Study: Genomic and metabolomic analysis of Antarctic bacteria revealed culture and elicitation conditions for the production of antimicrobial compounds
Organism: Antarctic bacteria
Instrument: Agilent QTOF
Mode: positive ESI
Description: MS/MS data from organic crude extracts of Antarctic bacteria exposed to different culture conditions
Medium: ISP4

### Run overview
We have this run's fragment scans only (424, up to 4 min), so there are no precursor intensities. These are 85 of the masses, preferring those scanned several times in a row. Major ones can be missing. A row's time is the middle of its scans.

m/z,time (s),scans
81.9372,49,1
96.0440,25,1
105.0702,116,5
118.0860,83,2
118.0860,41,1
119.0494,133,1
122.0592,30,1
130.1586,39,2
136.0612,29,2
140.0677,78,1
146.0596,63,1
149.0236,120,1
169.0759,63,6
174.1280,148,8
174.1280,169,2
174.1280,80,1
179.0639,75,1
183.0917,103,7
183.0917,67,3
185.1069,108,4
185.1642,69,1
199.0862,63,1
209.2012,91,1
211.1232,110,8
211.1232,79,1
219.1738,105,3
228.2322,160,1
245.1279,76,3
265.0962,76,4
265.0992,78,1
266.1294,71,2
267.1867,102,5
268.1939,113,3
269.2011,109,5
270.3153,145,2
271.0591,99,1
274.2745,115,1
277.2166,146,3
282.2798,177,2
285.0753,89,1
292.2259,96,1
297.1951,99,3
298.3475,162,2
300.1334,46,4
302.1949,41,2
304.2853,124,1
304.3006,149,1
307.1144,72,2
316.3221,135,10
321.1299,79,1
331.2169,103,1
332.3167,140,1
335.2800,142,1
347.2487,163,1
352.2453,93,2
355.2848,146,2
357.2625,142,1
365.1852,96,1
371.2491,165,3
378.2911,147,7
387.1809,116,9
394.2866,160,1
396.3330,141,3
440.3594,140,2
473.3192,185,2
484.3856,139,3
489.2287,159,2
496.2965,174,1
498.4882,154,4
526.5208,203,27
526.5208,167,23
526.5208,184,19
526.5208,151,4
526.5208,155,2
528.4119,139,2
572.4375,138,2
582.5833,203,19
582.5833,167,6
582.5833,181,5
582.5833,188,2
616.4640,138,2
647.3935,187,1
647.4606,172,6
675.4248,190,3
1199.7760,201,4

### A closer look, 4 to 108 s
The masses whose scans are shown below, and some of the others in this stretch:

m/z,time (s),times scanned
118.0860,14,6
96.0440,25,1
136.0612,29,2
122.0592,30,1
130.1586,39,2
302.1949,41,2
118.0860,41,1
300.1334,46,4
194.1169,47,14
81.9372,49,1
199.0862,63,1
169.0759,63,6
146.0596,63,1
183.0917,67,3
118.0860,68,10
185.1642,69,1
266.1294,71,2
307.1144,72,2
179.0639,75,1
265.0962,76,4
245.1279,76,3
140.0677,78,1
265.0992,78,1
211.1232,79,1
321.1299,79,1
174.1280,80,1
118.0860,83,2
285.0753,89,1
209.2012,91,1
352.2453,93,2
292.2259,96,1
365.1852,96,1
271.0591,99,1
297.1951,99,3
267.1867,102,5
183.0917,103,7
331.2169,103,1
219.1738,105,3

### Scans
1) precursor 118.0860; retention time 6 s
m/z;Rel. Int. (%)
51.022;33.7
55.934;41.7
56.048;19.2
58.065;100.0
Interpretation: Composition C5H12NO2+; not identified further. Confidence 0.98.
Assigned peaks: 51.022 = C4H3+ | 58.065 = C3H8N+ loss of C2H4O2

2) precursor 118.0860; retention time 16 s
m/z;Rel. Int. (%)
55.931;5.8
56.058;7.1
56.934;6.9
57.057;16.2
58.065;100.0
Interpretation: Composition C5H12NO2+; not identified further. Confidence 0.99. Class: Carboxylic acids and derivatives.
Assigned peaks: 58.065 = C3H8N+ loss of C2H4O2

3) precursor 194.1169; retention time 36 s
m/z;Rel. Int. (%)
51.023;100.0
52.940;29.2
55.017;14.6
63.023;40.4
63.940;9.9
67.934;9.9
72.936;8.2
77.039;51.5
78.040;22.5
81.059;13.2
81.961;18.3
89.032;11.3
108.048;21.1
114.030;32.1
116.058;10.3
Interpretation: Composition C11H16NO2+; not identified further. Confidence 1.00.
Assigned peaks: 51.023 = C4H3+ loss of C7H13NO2 | 55.017 = C3H3O+ loss of C8H13NO | 63.023 = C5H3+ loss of C6H13NO2 | 77.039 = C6H5+ loss of C5H11NO2

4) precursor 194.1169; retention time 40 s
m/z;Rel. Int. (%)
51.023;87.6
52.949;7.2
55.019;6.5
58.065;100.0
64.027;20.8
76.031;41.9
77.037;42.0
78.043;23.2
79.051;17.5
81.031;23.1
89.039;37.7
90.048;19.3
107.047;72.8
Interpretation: Composition C11H16NO2+; not identified further. Confidence 1.00.
Assigned peaks: 51.023 = C4H3+ loss of C7H13NO2 | 58.065 = C3H8N+ loss of C8H8O2 | 77.037 = C6H5+ loss of C5H11NO2 | 89.039 = C7H5+ loss of C4H11NO2

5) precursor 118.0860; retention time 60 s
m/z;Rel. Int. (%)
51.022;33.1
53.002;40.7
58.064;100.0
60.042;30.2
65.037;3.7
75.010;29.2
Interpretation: Composition C5H12NO2+; not identified further. Confidence 0.98.
Assigned peaks: 51.022 = C4H3+ | 53.002 = C3HO+ | 58.064 = C3H8N+ loss of C2H4O2

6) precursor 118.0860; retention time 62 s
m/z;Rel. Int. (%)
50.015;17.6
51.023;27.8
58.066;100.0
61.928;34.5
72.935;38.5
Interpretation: Composition C5H12NO2+; not identified further. Confidence 0.96.
Assigned peaks: 51.023 = C4H3+ | 58.066 = C3H8N+ loss of C2H4O2

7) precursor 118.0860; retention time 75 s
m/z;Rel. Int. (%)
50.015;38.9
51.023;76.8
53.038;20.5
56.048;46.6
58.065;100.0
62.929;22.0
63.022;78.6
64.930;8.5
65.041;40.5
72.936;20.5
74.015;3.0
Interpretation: Composition C5H12NO2+; not identified further. Confidence 0.92.
Assigned peaks: 51.023 = C4H3+ | 53.038 = C4H5+ | 58.065 = C3H8N+ loss of C2H4O2

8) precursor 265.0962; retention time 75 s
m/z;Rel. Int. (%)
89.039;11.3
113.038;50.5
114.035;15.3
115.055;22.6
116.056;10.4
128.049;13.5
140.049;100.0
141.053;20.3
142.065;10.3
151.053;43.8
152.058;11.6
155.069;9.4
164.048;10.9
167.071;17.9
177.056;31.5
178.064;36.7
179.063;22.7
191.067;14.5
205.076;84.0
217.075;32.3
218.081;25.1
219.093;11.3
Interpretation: Ion C16H13N2O2+, likely [M+H]+ of C16H12N2O2; structure open. Confidence 0.96.
Structure candidates for C16H12N2O2 [M+H]+, most likely first: Perlolyrine, OCc1ccc(-c2nccc3c2[nH]c2ccccc23)o1: 0.22 | 2-(1H-indolizino[8,7-b]indol-2-yl)acetic acid, O=C(O)CC1=Cn2ccc3c4ccccc4nc-3c2C1: 0.07 | [2-(9H-pyrido[3,4-b]indol-1-yl)furan-3-yl]methanol, OCc1ccoc1-c1nccc2c1[nH]c1ccccc12: 0.03 | something else: 0.68
Assigned peaks: 89.039 = C7H5+ loss of C9H8N2O2 | 113.038 = C9H5+ loss of C7H8N2O2 | 115.055 = C9H7+ loss of C7H6N2O2 | 128.049 = C9H6N+ loss of C7H7NO2 | 140.049 = C10H6N+ loss of C6H7NO2 | 142.065 = C10H8N+ loss of C6H5NO2 | 151.053 = C12H7+ loss of C4H6N2O2 | 178.064 = C13H8N+ loss of C3H5NO2 | 205.076 = C14H9N2+ loss of C2H4O2 | 217.075 = C15H9N2+ loss of CH4O2

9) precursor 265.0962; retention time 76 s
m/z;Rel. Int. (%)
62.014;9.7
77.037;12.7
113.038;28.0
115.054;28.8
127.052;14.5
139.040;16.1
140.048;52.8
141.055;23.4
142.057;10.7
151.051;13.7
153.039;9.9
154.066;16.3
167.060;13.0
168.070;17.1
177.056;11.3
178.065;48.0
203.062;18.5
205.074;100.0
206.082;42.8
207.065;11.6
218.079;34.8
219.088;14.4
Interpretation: Ion C16H13N2O2+, likely [M+H]+ of C16H12N2O2; structure open. Confidence 0.94.
Structure candidates for C16H12N2O2 [M+H]+, most likely first: Perlolyrine, OCc1ccc(-c2nccc3c2[nH]c2ccccc23)o1: 0.21 | 2-(1H-indolizino[8,7-b]indol-2-yl)acetic acid, O=C(O)CC1=Cn2ccc3c4ccccc4nc-3c2C1: 0.07 | [2-(9H-pyrido[3,4-b]indol-1-yl)furan-3-yl]methanol, OCc1ccoc1-c1nccc2c1[nH]c1ccccc12: 0.03 | something else: 0.69
Assigned peaks: 77.037 = C6H5+ loss of C10H8N2O2 | 113.038 = C9H5+ loss of C7H8N2O2 | 115.054 = C9H7+ loss of C7H6N2O2 | 127.052 = C10H7+ loss of C6H6N2O2 | 140.048 = C10H6N+ loss of C6H7NO2 | 151.051 = C7H7N2O2+ loss of C9H6 | 154.066 = C11H8N+ loss of C5H5NO2 | 167.060 = C11H7N2+ loss of C5H6O2 | 178.065 = C13H8N+ loss of C3H5NO2 | 205.074 = C14H9N2+ loss of C2H4O2

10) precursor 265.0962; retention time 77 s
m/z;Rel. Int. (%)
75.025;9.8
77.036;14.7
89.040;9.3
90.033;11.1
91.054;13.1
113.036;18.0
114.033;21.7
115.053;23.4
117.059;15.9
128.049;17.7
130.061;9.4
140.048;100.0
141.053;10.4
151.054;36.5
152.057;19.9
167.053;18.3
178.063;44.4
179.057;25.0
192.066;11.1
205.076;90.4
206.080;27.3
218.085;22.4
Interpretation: Ion C16H13N2O2+, likely [M+H]+ of C16H12N2O2; structure open. Confidence 0.94.
Structure candidates for C16H12N2O2 [M+H]+, most likely first: Perlolyrine, OCc1ccc(-c2nccc3c2[nH]c2ccccc23)o1: 0.21 | 2-(1H-indolizino[8,7-b]indol-2-yl)acetic acid, O=C(O)CC1=Cn2ccc3c4ccccc4nc-3c2C1: 0.07 | [2-(9H-pyrido[3,4-b]indol-1-yl)furan-3-yl]methanol, OCc1ccoc1-c1nccc2c1[nH]c1ccccc12: 0.03 | something else: 0.69
Assigned peaks: 89.040 = C7H5+ loss of C9H8N2O2 | 90.033 = C6H4N+ loss of C10H9NO2 | 91.054 = C7H7+ loss of C9H6N2O2 | 115.053 = C9H7+ loss of C7H6N2O2 | 128.049 = C9H6N+ loss of C7H7NO2 | 140.048 = C10H6N+ loss of C6H7NO2 | 151.054 = C12H7+ loss of C4H6N2O2 | 178.063 = C13H8N+ loss of C3H5NO2 | 205.076 = C14H9N2+ loss of C2H4O2

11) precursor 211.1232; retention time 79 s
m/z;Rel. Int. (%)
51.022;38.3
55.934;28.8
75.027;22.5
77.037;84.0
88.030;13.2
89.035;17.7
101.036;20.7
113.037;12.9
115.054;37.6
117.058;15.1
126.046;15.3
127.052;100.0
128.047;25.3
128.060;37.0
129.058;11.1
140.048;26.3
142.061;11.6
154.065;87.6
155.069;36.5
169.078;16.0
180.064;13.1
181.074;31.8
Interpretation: Ion C14H15N2+, likely [M+H]+ of C14H14N2; structure open. Confidence 0.91.
Structure candidates for C14H14N2 [M+H]+, most likely first: 1-propyl-9H-pyrido[3,4-b]indole, CCCc1nccc2c1[nH]c1ccccc12: 0.41 | something else: 0.59
Assigned peaks: 51.022 = C4H3+ loss of C10H12N2 | 77.037 = C6H5+ loss of C8H10N2 | 113.037 = C9H5+ loss of C5H10N2 | 115.054 = C9H7+ loss of C5H8N2 | 127.052 = C10H7+ loss of C4H8N2 | 140.048 = C10H6N+ loss of C4H9N | 154.065 = C11H8N+ loss of C3H7N

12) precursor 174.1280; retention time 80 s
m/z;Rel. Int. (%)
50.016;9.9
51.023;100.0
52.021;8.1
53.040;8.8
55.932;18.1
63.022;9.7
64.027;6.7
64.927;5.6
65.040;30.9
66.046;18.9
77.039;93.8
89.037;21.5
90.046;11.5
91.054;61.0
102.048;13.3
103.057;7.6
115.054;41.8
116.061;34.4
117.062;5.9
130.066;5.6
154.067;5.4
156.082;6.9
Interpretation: Composition C12H16N+; not identified further. Confidence 1.00.
Assigned peaks: 51.023 = C4H3+ loss of C8H13N | 53.040 = C4H5+ loss of C8H11N | 63.022 = C5H3+ loss of C7H13N | 65.040 = C5H5+ loss of C7H11N | 77.039 = C6H5+ loss of C6H11N | 89.037 = C7H5+ loss of C5H11N | 91.054 = C7H7+ loss of C5H9N | 115.054 = C9H7+ loss of C3H9N | 130.066 = C9H8N+ loss of C3H8

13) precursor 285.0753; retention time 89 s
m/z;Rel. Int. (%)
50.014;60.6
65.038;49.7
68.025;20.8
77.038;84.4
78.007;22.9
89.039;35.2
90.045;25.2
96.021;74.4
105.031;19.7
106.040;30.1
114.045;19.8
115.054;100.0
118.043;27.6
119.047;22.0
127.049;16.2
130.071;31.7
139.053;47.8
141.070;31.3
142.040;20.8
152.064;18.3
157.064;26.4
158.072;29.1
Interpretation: Ion C16H13O5+, likely [M+H]+ of C16H12O5; structure open. Confidence 1.00.
Structure candidates for C16H12O5 [M+H]+, most likely first: Glycitein, COc1cc2c(=O)c(-c3ccc(O)cc3)coc2cc1O: 0.46 | Prunetin, COc1cc(O)c2c(=O)c(-c3ccc(O)cc3)coc2c1: 0.05 | biochanin A, COc1ccc(-c2coc3cc(O)cc(O)c3c2=O)cc1: 0.04 | something else: 0.45
Assigned peaks: 65.038 = C5H5+ | 77.038 = C6H5+ | 89.039 = C7H5+ loss of C9H8O5 | 115.054 = C9H7+ loss of C7H6O5 | 139.053 = C11H7+ loss of C5H6O5 | 141.070 = C11H9+ loss of C5H4O5 | 157.064 = C11H9O+ loss of C5H4O4

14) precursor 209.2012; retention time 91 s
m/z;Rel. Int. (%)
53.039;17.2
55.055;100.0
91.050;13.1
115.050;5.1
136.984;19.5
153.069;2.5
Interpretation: Composition C13H25N2+; not identified further. Confidence 0.98.
Structure candidates for C13H24N2 [M+H]+, most likely first: N,N'-dicyclohexylmethanimidamide, C(=NC1CCCCC1)NC1CCCCC1: 0.14 | something else: 0.86
Assigned peaks: 53.039 = C4H5+ loss of C9H20N2 | 55.055 = C4H7+ loss of C9H18N2

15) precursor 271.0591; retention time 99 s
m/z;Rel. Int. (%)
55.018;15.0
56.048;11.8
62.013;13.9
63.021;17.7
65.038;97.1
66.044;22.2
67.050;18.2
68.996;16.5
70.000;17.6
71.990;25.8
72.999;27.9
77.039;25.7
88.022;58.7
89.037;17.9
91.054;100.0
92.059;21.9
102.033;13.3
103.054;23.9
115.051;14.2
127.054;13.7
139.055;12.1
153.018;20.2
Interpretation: Composition C15H11O5+; not identified further. Confidence 0.90.
Assigned peaks: 55.018 = C3H3O+ | 63.021 = C5H3+ | 65.038 = C5H5+ | 68.996 = C3HO2+ | 77.039 = C6H5+ loss of C9H6O5 | 91.054 = C7H7+ loss of C8H4O5 | 103.054 = C8H7+ loss of C7H4O5 | 127.054 = C10H7+ loss of C5H4O5 | 139.055 = C11H7+ loss of C4H4O5 | 153.018 = C7H5O4+ loss of C8H6O

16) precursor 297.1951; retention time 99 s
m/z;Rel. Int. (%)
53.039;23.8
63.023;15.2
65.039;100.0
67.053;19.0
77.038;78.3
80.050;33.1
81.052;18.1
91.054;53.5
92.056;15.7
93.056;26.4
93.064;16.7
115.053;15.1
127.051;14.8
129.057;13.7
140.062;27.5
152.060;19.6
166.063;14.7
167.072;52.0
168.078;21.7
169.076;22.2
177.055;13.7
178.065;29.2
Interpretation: Ion C19H25N2O+, likely [M+H]+ of C19H24N2O; structure open. Confidence 0.90.
Assigned peaks: 53.039 = C4H5+ | 63.023 = C5H3+ | 65.039 = C5H5+ | 67.053 = C5H7+ | 77.038 = C6H5+ | 80.050 = C5H6N+ | 91.054 = C7H7+ | 115.053 = C9H7+ loss of C10H18N2O | 166.063 = C12H8N+ loss of C7H17NO | 169.076 = C11H9N2+ loss of C8H16O

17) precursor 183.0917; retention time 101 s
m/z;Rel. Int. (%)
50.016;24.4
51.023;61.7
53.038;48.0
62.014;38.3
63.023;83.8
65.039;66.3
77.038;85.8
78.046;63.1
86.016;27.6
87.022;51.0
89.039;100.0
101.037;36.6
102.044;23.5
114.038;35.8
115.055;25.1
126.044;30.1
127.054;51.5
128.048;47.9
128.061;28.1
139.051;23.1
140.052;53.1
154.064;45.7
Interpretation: Ion C12H11N2+, likely [M+H]+ of C12H10N2; structure open. Confidence 0.97.
Structure candidates for C12H10N2 [M+H]+, most likely first: 5,10-dihydrophenazine, c1ccc2c(c1)Nc1ccccc1N2: 0.07 | 9H-carbazol-3-amine, Nc1ccc2[nH]c3ccccc3c2c1: 0.05 | something else: 0.88
Assigned peaks: 51.023 = C4H3+ loss of C8H8N2 | 53.038 = C4H5+ loss of C8H6N2 | 63.023 = C5H3+ loss of C7H8N2 | 65.039 = C5H5+ loss of C7H6N2 | 77.038 = C6H5+ loss of C6H6N2 | 89.039 = C7H5+ loss of C5H6N2 | 101.037 = C8H5+ loss of C4H6N2 | 115.055 = C9H7+ loss of C3H4N2 | 127.054 = C10H7+ loss of C2H4N2 | 128.048 = C9H6N+ loss of C3H5N | 154.064 = C11H8N+ loss of CH3N

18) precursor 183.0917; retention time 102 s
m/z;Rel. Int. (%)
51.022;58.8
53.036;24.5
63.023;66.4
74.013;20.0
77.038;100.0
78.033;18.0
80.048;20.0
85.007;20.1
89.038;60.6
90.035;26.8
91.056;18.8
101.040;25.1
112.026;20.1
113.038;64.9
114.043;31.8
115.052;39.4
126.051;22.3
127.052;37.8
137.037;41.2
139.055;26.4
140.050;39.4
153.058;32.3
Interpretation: Ion C12H11N2+, likely [M+H]+ of C12H10N2; structure open. Confidence 0.94.
Assigned peaks: 51.022 = C4H3+ loss of C8H8N2 | 63.023 = C5H3+ loss of C7H8N2 | 77.038 = C6H5+ loss of C6H6N2 | 78.033 = C5H4N+ loss of C7H7N | 80.048 = C5H6N+ loss of C7H5N | 89.038 = C7H5+ loss of C5H6N2 | 90.035 = C6H4N+ loss of C6H7N | 113.038 = C9H5+ loss of C3H6N2 | 140.050 = C10H6N+ loss of C2H5N

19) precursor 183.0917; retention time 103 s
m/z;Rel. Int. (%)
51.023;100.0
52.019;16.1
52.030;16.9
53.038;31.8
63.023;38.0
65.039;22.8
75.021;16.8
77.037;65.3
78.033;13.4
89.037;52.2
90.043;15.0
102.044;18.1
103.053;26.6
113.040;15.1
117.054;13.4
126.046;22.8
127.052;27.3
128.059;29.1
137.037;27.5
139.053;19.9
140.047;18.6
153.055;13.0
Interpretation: Ion C12H11N2+, likely [M+H]+ of C12H10N2; structure open. Confidence 0.96.
Assigned peaks: 51.023 = C4H3+ loss of C8H8N2 | 52.019 = C3H2N+ loss of C9H9N | 53.038 = C4H5+ loss of C8H6N2 | 63.023 = C5H3+ loss of C7H8N2 | 65.039 = C5H5+ loss of C7H6N2 | 77.037 = C6H5+ loss of C6H6N2 | 78.033 = C5H4N+ loss of C7H7N | 89.037 = C7H5+ loss of C5H6N2 | 103.053 = C8H7+ loss of C4H4N2 | 113.040 = C9H5+ loss of C3H6N2 | 127.052 = C10H7+ loss of C2H4N2 | 139.053 = C11H7+ loss of CH4N2

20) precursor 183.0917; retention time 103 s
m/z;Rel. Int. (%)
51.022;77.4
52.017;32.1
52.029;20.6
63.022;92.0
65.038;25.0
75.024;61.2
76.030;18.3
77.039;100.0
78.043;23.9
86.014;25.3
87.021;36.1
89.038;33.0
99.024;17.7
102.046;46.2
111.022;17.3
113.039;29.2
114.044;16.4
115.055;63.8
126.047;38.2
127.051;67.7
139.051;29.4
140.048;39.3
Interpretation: Ion C12H11N2+, likely [M+H]+ of C12H10N2; structure open. Confidence 0.96.
Structure candidates for C12H10N2 [M+H]+, most likely first: 5,10-dihydrophenazine, c1ccc2c(c1)Nc1ccccc1N2: 0.07 | 9H-carbazol-3-amine, Nc1ccc2[nH]c3ccccc3c2c1: 0.05 | something else: 0.88
Assigned peaks: 51.022 = C4H3+ loss of C8H8N2 | 52.017 = C3H2N+ loss of C9H9N | 63.022 = C5H3+ loss of C7H8N2 | 65.038 = C5H5+ loss of C7H6N2 | 77.039 = C6H5+ loss of C6H6N2 | 89.038 = C7H5+ loss of C5H6N2 | 113.039 = C9H5+ loss of C3H6N2 | 115.055 = C9H7+ loss of C3H4N2 | 140.048 = C10H6N+ loss of C2H5N

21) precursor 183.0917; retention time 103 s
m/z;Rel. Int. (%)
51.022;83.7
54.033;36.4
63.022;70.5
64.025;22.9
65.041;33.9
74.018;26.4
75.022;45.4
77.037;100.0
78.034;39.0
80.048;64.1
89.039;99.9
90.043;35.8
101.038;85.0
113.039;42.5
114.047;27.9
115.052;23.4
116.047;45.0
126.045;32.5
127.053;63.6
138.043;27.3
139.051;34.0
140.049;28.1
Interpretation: Ion C12H11N2+, likely [M+H]+ of C12H10N2; structure open. Confidence 0.96.
Structure candidates for C12H10N2 [M+H]+, most likely first: 5,10-dihydrophenazine, c1ccc2c(c1)Nc1ccccc1N2: 0.07 | 9H-carbazol-3-amine, Nc1ccc2[nH]c3ccccc3c2c1: 0.05 | something else: 0.88
Assigned peaks: 51.022 = C4H3+ loss of C8H8N2 | 54.033 = C3H4N+ loss of C9H7N | 63.022 = C5H3+ loss of C7H8N2 | 77.037 = C6H5+ loss of C6H6N2 | 78.034 = C5H4N+ loss of C7H7N | 80.048 = C5H6N+ loss of C7H5N | 89.039 = C7H5+ loss of C5H6N2 | 101.038 = C8H5+ loss of C4H6N2 | 113.039 = C9H5+ loss of C3H6N2 | 127.053 = C10H7+ loss of C2H4N2 | 140.049 = C10H6N+ loss of C2H5N

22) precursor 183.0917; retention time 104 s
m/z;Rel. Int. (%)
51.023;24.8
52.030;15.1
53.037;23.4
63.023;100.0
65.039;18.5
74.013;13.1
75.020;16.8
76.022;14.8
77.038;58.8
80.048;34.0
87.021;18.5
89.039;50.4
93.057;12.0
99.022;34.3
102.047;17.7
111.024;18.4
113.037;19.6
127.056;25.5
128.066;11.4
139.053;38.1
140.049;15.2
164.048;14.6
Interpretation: Ion C12H11N2+, likely [M+H]+ of C12H10N2; structure open. Confidence 0.94.
Structure candidates for C12H10N2 [M+H]+, most likely first: 5,10-dihydrophenazine, c1ccc2c(c1)Nc1ccccc1N2: 0.07 | 9H-carbazol-3-amine, Nc1ccc2[nH]c3ccccc3c2c1: 0.05 | something else: 0.88
Assigned peaks: 51.023 = C4H3+ loss of C8H8N2 | 53.037 = C4H5+ loss of C8H6N2 | 63.023 = C5H3+ loss of C7H8N2 | 65.039 = C5H5+ loss of C7H6N2 | 77.038 = C6H5+ loss of C6H6N2 | 80.048 = C5H6N+ loss of C7H5N | 89.039 = C7H5+ loss of C5H6N2 | 113.037 = C9H5+ loss of C3H6N2 | 139.053 = C11H7+ loss of CH4N2 | 140.049 = C10H6N+ loss of C2H5N

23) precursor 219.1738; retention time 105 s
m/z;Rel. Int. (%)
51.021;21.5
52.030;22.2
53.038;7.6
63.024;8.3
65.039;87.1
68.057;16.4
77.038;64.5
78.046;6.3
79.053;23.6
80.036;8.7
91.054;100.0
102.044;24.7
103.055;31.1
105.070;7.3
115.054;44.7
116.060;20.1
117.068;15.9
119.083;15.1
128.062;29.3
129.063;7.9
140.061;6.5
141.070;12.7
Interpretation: Composition C15H23O+; not identified further. Confidence 0.99.
Assigned peaks: 51.021 = C4H3+ loss of C11H20O | 53.038 = C4H5+ loss of C11H18O | 63.024 = C5H3+ loss of C10H20O | 65.039 = C5H5+ loss of C10H18O | 77.038 = C6H5+ loss of C9H18O | 79.053 = C6H7+ loss of C9H16O | 91.054 = C7H7+ loss of C8H16O | 103.055 = C8H7+ loss of C7H16O | 105.070 = C8H9+ loss of C7H14O | 115.054 = C9H7+ | 117.068 = C9H9+ loss of C6H14O

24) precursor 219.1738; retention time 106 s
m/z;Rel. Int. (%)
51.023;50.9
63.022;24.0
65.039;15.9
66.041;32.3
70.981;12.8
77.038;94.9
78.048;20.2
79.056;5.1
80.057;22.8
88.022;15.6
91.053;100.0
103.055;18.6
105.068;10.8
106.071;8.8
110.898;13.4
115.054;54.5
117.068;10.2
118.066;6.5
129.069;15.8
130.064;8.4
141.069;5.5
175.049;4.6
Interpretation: Composition C15H23O+; not identified further. Confidence 0.99.
Assigned peaks: 51.023 = C4H3+ loss of C11H20O | 63.022 = C5H3+ loss of C10H20O | 65.039 = C5H5+ loss of C10H18O | 77.038 = C6H5+ loss of C9H18O | 91.053 = C7H7+ loss of C8H16O | 103.055 = C8H7+ loss of C7H16O | 105.068 = C8H9+ loss of C7H14O | 115.054 = C9H7+ | 117.068 = C9H9+ loss of C6H14O

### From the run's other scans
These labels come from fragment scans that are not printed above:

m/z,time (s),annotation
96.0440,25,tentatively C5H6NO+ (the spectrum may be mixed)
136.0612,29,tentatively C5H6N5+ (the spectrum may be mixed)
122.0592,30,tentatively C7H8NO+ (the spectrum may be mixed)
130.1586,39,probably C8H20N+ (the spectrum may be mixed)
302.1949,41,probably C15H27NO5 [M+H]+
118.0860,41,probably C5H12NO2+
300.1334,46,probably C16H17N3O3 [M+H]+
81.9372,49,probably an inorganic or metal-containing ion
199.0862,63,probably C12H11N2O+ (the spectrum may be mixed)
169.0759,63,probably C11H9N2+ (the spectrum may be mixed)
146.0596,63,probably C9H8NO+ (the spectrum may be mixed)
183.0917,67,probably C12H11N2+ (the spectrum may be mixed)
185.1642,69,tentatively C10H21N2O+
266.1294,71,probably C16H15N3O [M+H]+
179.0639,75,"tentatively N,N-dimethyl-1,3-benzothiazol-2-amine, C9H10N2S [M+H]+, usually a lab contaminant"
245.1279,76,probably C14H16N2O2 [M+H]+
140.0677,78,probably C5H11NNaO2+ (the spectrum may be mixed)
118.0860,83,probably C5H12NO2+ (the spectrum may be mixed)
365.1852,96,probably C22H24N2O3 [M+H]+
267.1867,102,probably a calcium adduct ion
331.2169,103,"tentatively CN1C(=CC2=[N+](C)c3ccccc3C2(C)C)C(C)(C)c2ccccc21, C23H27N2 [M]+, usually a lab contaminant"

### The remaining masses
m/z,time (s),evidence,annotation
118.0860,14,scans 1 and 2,C5H12NO2+
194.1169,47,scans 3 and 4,C11H16NO2+
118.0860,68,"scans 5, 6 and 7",C5H12NO2+
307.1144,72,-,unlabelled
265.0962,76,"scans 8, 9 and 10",probably C16H12N2O2 [M+H]+
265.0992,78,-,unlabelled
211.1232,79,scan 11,probably C14H14N2 [M+H]+
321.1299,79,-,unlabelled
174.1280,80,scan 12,C12H16N+
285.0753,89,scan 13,probably C16H12O5 [M+H]+
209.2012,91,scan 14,C13H25N2+
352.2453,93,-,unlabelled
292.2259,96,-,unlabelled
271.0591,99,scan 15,C15H11O5+
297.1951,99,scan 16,probably C19H24N2O [M+H]+
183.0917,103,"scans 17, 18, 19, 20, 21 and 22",probably C12H10N2 [M+H]+
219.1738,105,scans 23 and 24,C15H23O+